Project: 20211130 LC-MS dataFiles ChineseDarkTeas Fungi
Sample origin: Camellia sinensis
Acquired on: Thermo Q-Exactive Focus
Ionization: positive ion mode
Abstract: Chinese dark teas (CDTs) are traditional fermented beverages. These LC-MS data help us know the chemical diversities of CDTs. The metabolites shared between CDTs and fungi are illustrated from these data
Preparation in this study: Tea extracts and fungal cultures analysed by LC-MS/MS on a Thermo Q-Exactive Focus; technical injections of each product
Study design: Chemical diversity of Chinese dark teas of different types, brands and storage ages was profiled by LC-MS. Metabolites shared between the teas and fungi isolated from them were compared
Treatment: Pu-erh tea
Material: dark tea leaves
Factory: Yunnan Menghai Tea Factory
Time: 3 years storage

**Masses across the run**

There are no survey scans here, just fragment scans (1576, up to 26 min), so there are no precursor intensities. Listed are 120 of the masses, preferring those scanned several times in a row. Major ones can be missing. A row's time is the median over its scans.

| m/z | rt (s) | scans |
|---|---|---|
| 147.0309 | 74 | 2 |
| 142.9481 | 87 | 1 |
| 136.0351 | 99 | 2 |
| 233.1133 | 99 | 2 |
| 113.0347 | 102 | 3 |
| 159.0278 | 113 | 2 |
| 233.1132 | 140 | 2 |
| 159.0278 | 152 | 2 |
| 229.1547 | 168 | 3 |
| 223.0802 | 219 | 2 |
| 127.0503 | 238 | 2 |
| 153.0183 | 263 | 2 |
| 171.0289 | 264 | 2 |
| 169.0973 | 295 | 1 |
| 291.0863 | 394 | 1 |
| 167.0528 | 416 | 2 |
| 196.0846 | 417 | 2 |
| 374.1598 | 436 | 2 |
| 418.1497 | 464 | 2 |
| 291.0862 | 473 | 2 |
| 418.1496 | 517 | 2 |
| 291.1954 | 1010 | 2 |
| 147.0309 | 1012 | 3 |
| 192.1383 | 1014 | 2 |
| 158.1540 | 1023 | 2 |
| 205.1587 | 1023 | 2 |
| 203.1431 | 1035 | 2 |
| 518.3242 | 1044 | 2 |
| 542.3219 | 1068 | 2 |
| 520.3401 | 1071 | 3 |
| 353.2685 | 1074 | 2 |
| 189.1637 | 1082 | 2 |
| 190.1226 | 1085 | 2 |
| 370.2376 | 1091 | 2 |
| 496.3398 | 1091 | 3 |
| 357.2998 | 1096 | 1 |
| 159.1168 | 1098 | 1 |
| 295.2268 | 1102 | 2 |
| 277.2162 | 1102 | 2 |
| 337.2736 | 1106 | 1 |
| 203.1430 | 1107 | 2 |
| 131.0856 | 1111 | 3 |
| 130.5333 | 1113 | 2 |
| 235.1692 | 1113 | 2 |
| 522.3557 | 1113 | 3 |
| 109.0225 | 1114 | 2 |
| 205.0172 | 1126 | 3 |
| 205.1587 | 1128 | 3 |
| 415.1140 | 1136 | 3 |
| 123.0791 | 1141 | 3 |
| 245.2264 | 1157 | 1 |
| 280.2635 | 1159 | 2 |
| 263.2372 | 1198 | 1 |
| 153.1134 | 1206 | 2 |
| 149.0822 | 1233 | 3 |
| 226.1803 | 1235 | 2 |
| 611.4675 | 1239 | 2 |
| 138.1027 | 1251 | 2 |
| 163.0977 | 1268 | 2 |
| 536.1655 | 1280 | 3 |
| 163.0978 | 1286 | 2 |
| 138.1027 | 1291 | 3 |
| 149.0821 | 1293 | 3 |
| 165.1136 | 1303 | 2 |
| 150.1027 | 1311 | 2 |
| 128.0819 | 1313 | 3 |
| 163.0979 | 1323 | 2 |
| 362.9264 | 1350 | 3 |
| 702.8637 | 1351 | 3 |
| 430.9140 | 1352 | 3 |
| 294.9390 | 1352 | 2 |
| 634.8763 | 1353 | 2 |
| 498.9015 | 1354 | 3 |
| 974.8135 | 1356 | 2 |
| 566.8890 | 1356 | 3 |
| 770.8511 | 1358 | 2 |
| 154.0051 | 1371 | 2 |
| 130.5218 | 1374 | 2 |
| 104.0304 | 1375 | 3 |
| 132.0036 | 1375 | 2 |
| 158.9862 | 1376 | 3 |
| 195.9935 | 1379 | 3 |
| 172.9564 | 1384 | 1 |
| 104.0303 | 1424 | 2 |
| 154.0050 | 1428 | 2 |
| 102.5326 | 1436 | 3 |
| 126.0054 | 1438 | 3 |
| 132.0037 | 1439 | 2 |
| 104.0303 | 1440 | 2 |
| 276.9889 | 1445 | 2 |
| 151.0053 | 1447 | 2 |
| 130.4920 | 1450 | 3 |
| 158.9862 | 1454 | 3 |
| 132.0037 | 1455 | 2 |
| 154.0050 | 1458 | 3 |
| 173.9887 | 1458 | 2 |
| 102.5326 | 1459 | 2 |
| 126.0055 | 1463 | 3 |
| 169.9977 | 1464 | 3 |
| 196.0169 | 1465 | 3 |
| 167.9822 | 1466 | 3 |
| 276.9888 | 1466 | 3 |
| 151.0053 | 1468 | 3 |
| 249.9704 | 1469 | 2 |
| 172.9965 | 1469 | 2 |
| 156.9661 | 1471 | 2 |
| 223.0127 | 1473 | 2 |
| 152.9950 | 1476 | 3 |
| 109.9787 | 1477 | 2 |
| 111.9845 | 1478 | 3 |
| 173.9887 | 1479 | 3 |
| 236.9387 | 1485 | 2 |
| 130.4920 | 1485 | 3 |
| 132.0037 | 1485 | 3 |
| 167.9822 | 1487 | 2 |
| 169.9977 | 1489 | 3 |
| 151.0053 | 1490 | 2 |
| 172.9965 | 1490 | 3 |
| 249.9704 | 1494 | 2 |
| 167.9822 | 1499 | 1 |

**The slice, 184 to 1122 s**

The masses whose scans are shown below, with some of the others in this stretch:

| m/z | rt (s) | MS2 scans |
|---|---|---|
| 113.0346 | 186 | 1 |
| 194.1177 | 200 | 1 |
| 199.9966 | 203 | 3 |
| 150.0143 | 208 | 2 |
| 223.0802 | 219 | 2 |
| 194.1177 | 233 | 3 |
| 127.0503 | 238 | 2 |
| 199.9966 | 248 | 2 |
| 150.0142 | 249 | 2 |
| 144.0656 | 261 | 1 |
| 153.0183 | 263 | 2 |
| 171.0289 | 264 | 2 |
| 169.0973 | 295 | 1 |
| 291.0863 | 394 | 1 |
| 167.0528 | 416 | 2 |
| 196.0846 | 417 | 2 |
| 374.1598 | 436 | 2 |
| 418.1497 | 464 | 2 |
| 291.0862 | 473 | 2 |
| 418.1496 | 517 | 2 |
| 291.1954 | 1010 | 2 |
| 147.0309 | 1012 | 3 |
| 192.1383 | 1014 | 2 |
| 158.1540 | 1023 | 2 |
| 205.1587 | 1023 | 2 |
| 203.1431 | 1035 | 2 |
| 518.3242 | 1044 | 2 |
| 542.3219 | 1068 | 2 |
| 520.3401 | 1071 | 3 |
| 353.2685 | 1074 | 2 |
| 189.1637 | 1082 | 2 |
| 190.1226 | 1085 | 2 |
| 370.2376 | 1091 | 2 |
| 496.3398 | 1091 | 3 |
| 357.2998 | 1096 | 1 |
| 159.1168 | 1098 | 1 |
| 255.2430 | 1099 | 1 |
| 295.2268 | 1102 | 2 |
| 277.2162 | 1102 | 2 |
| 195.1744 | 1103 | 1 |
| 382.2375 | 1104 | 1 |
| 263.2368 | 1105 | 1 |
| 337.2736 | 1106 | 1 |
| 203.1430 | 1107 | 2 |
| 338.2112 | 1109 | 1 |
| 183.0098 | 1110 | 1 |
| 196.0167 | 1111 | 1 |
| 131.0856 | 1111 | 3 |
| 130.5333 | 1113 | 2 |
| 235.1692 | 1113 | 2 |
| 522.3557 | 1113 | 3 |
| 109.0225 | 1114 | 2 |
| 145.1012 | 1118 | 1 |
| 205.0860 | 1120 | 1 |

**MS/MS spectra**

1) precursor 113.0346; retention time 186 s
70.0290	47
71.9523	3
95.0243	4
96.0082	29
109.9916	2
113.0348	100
[M+H]+ of C4H4N2O2; probably Uracil, O=c1cc[nH]c(=O)[nH]1 or a near isomer. (p = 0.80). Likely class: Diazines.
Chance of each structure for C4H4N2O2 [M+H]+:
- Uracil, O=c1cc[nH]c(=O)[nH]1 (0.40)
- not listed (0.60)
Fragment ions:
- 113.0348 precursor
- 96.0082 C4H2NO2+ loss of NH3
- 95.0243 C4H3N2O+ loss of H2O
- 70.0290 C3H4NO+ loss of HNCO

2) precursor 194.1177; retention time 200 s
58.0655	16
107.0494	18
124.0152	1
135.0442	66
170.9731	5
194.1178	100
Likely formula C11H16NO2 ([M]+, ion C11H16NO2+). (p = 0.88).
Chance of each structure for C11H16NO2 [M]+:
- (4-carboxyphenyl)methyl-trimethylazanium, C[N+](C)(C)Cc1ccc(C(=O)O)cc1 (0.52)
- (3-carboxyphenyl)methyl-trimethylazanium, C[N+](C)(C)Cc1cccc(C(=O)O)c1 (0.06)
- not listed (0.42)
Fragment ions:
- 194.1178 precursor
- 135.0442 C8H7O2+ loss of C3H9N
- 107.0494 C7H7O+ loss of C4H9NO
- 58.0655 C3H8N+

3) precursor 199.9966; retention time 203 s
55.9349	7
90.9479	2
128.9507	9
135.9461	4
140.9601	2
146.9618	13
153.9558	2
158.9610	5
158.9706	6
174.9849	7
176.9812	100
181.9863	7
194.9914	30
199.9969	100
Likely inorganic or metal-containing ion. (p = 0.80)

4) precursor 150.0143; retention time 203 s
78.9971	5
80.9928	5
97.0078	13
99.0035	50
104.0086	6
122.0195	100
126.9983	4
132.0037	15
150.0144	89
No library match. No confident formula. Precursor loses H2O to 132.0037, CO to 122.0195.

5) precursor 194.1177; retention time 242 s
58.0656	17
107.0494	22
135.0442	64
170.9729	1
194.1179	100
Likely formula C11H16NO2 ([M]+, ion C11H16NO2+). (p = 0.88).
Chance of each structure for C11H16NO2 [M]+:
- (4-carboxyphenyl)methyl-trimethylazanium, C[N+](C)(C)Cc1ccc(C(=O)O)cc1 (0.52)
- (3-carboxyphenyl)methyl-trimethylazanium, C[N+](C)(C)Cc1cccc(C(=O)O)c1 (0.06)
- not listed (0.42)
Fragment ions:
- 194.1179 precursor
- 135.0442 C8H7O2+ loss of C3H9N
- 107.0494 C7H7O+ loss of C4H9NO
- 58.0656 C3H8N+

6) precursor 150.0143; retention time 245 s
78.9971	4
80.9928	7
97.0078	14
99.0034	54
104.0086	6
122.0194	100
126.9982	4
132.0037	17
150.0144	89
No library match. No confident formula. Precursor loses H2O to 132.0037, CO to 122.0194.

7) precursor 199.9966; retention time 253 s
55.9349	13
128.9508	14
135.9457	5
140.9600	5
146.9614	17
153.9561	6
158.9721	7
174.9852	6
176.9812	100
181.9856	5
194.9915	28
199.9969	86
Likely inorganic or metal-containing ion. (p = 0.80)

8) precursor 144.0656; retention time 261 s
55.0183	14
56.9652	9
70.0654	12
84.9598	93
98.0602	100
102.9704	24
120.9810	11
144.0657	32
The ion is C6H10NO3+.

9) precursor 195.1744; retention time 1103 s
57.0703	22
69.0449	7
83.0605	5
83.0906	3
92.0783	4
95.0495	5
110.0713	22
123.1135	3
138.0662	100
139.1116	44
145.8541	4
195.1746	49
Likely formula C13H22O ([M+H]+, ion C13H23O+).

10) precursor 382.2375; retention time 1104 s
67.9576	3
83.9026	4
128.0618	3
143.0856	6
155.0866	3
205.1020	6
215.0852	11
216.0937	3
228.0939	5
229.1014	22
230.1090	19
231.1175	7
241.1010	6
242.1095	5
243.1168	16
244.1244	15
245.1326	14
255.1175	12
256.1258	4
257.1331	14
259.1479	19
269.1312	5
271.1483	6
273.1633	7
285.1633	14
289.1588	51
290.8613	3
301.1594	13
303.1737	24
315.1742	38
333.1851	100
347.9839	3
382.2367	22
Best ion formula, uncertain: C24H32NO3+. (p = 0.65).
Fragment ions:
- 382.2367 precursor
- 333.1851 C23H25O2+
- 315.1742 C23H23O+
- 301.1594 C22H21O+
- 289.1588 C21H21O+
- 285.1633 C22H21+
- 273.1633 C21H21+
- 271.1483 C21H19+
- 205.1020 C16H13+
- 143.0856 C11H11+

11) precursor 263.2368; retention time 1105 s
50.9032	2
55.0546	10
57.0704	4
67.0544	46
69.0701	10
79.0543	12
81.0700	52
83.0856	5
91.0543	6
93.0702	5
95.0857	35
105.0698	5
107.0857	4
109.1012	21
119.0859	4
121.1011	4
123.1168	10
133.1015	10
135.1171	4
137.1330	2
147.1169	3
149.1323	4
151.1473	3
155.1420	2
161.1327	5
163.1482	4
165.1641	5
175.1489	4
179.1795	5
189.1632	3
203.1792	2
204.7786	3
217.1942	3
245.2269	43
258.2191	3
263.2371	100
The ion is C18H31O+. (p = 1.00).
Fragment ions:
- 263.2371 precursor
- 245.2269 C18H29+ loss of H2O
- 203.1792 C15H23+ loss of C3H8O
- 189.1632 C14H21+ loss of C4H10O
- 179.1795 C13H23+ loss of C5H8O
- 175.1489 C13H19+ loss of C5H12O
- 165.1641 C12H21+ loss of C6H10O
- 163.1482 C12H19+
- 161.1327 C12H17+
- 149.1323 C11H17+
- 147.1169 C11H15+
- 137.1330 C10H17+
- 135.1171 C10H15+
- 133.1015 C10H13+
- 123.1168 C9H15+
- 121.1011 C9H13+
- 119.0859 C9H11+
- 109.1012 C8H13+
- 107.0857 C8H11+
- 105.0698 C8H9+
- 95.0857 C7H11+
- 93.0702 C7H9+
- 91.0543 C7H7+
- 83.0856 C6H11+
- 81.0700 C6H9+
- 79.0543 C6H7+
- 69.0701 C5H9+
- 67.0544 C5H7+
- 57.0704 C4H9+
- 55.0546 C4H7+

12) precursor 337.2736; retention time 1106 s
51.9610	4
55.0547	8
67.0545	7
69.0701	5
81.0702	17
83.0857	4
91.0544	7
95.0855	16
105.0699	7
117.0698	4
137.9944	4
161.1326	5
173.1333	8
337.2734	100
[M+H]+ of C21H36O3; probably Pregnanetriol, CC(O)C1(O)CCC2C3CCC4CC(O)CCC4(C)C3CCC21C or a near isomer. (p = 0.73). Likely class: Steroids and steroid derivatives.
Chance of each structure:
- Pregnanetriol, CC(O)C1(O)CCC2C3CCC4CC(O)CCC4(C)C3CCC21C as [M+H]+ (0.44)
- Rioprostil, CCCCC(C)(O)CC=CC1C(O)CC(=O)C1CCCCCCCO as [M+H-H2O]+ (0.06)
- CC(O)C1CCC2C3CC(O)C4CC(O)CCC4(C)C3CCC12C as [M+H]+ (0.04)
- CCC1(O)CCC2C3CC(O)C4CC(O)CCC4(C)C3CCC21C as [M+H]+ (0.03)
- not listed (0.43)
Fragment ions:
- 337.2734 precursor
- 173.1333 C13H17+
- 161.1326 C12H17+
- 117.0698 C9H9+
- 105.0699 C8H9+
- 95.0855 C7H11+
- 91.0544 C7H7+
- 83.0857 C6H11+
- 81.0702 C6H9+
- 69.0701 C5H9+
- 67.0545 C5H7+
- 55.0547 C4H7+

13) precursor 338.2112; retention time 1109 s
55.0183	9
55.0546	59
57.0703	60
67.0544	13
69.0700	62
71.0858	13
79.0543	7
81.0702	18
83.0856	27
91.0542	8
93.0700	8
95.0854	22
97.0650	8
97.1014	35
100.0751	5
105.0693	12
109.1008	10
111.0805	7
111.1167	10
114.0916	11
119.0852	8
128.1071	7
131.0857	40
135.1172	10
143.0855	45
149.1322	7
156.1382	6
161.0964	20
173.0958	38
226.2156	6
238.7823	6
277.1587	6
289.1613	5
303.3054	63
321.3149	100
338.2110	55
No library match. No confident formula. By mass alone: 156.1382 C9H18NO+, 143.0855 C11H11+, 135.1172 C10H15+, 131.0857 C10H11+, 128.1071 C7H14NO+, 114.0916 C6H12NO+, 111.1167 C8H15+, 111.0805 C7H11O+, 97.1014 C7H13+, 97.0650 C6H9O+, 95.0854 C7H11+, 93.0700 C7H9+, 91.0542 C7H7+, 83.0856 C6H11+, 81.0702 C6H9+, 79.0543 C6H7+, 71.0858 C5H11+, 69.0700 C5H9+, 67.0544 C5H7+, 57.0703 C4H9+, 55.0546 C4H7+, 55.0183 C3H3O+.

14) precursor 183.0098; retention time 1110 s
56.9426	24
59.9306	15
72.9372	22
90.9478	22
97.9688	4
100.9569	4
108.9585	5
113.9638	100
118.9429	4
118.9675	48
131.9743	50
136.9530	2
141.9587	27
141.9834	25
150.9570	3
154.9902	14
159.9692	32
Likely inorganic or metal-containing ion. (p = 0.80)

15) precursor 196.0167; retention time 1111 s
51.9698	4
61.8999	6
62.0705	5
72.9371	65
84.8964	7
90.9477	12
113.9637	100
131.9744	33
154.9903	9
Likely inorganic or metal-containing ion. (p = 0.80)

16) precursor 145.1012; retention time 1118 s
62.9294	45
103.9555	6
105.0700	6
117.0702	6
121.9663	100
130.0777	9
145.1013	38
The ion is C11H13+. Possibly formed in the source. Some main peaks are unassigned, so the spectrum may be mixed.

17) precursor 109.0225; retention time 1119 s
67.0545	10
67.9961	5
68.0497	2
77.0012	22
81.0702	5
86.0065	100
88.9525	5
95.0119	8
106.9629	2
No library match. No confident formula.

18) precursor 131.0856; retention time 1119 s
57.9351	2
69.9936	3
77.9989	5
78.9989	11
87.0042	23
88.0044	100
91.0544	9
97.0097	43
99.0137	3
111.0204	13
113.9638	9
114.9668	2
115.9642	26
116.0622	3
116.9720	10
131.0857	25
Best ion formula, uncertain: C10H11+. Some main peaks are unassigned, so the spectrum may be mixed.

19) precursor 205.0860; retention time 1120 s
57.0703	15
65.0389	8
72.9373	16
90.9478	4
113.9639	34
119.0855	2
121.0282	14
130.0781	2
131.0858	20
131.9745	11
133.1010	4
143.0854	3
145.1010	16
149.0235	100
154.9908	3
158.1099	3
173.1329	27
Likely Monobutyl phthalate, CCCCOC(=O)c1ccccc1C(=O)O (C12H14O4, [M+H-H2O]+). (p = 0.70).
Chance of each structure for C12H14O4 [M+H-H2O]+:
- Monobutyl phthalate, CCCCOC(=O)c1ccccc1C(=O)O (0.70)
- not listed (0.30)
Fragment ions:
- 149.0235 C8H5O3+ loss of C4H8
- 131.0858 C10H11+ loss of C2H2O3
- 121.0282 C7H5O2+ loss of C5H8O
- 65.0389 C5H5+
- 57.0703 C4H9+

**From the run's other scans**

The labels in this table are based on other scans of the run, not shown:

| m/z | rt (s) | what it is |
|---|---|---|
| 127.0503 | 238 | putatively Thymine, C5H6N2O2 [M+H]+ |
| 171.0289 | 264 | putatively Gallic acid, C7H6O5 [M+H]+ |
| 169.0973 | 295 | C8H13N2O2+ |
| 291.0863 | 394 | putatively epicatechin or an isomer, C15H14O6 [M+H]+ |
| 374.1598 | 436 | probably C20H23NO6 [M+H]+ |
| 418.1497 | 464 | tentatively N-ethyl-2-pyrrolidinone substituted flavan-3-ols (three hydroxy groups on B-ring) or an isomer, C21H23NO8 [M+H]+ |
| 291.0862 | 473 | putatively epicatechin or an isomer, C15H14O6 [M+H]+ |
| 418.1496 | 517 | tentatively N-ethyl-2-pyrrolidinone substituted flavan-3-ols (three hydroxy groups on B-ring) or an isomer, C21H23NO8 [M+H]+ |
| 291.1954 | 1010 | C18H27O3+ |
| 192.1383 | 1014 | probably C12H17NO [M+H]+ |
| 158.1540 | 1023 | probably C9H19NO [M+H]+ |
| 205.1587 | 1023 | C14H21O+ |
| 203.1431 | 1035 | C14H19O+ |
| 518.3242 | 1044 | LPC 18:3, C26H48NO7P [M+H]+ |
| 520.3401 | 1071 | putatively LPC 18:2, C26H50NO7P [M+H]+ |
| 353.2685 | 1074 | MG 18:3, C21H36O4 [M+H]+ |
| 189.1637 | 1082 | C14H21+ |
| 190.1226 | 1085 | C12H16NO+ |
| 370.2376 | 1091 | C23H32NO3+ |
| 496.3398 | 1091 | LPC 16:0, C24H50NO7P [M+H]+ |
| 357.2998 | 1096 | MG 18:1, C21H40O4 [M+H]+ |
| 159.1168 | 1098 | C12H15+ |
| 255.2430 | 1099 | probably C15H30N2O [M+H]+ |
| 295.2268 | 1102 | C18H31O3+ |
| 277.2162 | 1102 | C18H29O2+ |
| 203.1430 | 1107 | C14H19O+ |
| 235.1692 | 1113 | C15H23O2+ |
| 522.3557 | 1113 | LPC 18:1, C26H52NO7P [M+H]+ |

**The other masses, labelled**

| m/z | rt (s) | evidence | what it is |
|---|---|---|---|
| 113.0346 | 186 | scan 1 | likely Uracil or an isomer, C4H4N2O2 [M+H]+ |
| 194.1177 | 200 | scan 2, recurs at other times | probably C11H16NO2 [M]+ (perhaps background, or a peak's tail) |
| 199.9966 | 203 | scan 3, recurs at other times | probably an inorganic or metal-containing ion (perhaps background, or a peak's tail) |
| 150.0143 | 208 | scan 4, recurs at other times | not assigned (perhaps background, or a peak's tail) |
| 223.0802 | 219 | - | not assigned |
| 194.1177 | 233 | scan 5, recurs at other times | probably C11H16NO2 [M]+ (perhaps background, or a peak's tail) |
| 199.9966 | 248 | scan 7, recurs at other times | probably an inorganic or metal-containing ion (perhaps background, or a peak's tail) |
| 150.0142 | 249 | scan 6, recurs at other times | not assigned (perhaps background, or a peak's tail) |
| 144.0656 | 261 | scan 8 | probably C6H10NO3+ |
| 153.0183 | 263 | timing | probably [M+H-H2O]+ of the molecule that gives 171.0289 (putatively Gallic acid) |
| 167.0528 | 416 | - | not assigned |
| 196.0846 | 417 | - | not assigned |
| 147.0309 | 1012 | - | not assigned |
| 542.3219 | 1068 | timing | probably [M+Na]+ of the molecule that gives 520.3401 (putatively LPC 18:2) |
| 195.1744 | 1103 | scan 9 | probably C13H22O [M+H]+ |
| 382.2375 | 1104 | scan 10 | tentatively C24H32NO3+ |
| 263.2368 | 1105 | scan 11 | C18H31O+ |
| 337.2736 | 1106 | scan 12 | likely Pregnanetriol or an isomer, C21H36O3 [M+H]+ |
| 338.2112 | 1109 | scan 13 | not assigned |
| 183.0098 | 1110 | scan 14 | probably an inorganic or metal-containing ion |
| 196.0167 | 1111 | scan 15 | probably an inorganic or metal-containing ion |
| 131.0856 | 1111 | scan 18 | tentatively C10H11+ (the spectrum may be mixed) |
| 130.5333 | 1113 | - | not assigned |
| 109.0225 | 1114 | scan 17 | not assigned |
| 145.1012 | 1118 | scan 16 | probably C11H13+ (the spectrum may be mixed) |
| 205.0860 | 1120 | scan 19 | likely Monobutyl phthalate, C12H14O4 [M+H-H2O]+, usually a lab contaminant |

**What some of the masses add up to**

- At 264 s, 2 masses probably come from one molecule, putatively Gallic acid (C7H6O5): 171.0289 [M+H]+ and 153.0183 [M+H-H2O]+.
- At 1071 s, 2 masses probably come from one molecule, putatively LPC 18:2 (C26H50NO7P): 520.3401 [M+H]+ and 542.3219 [M+Na]+.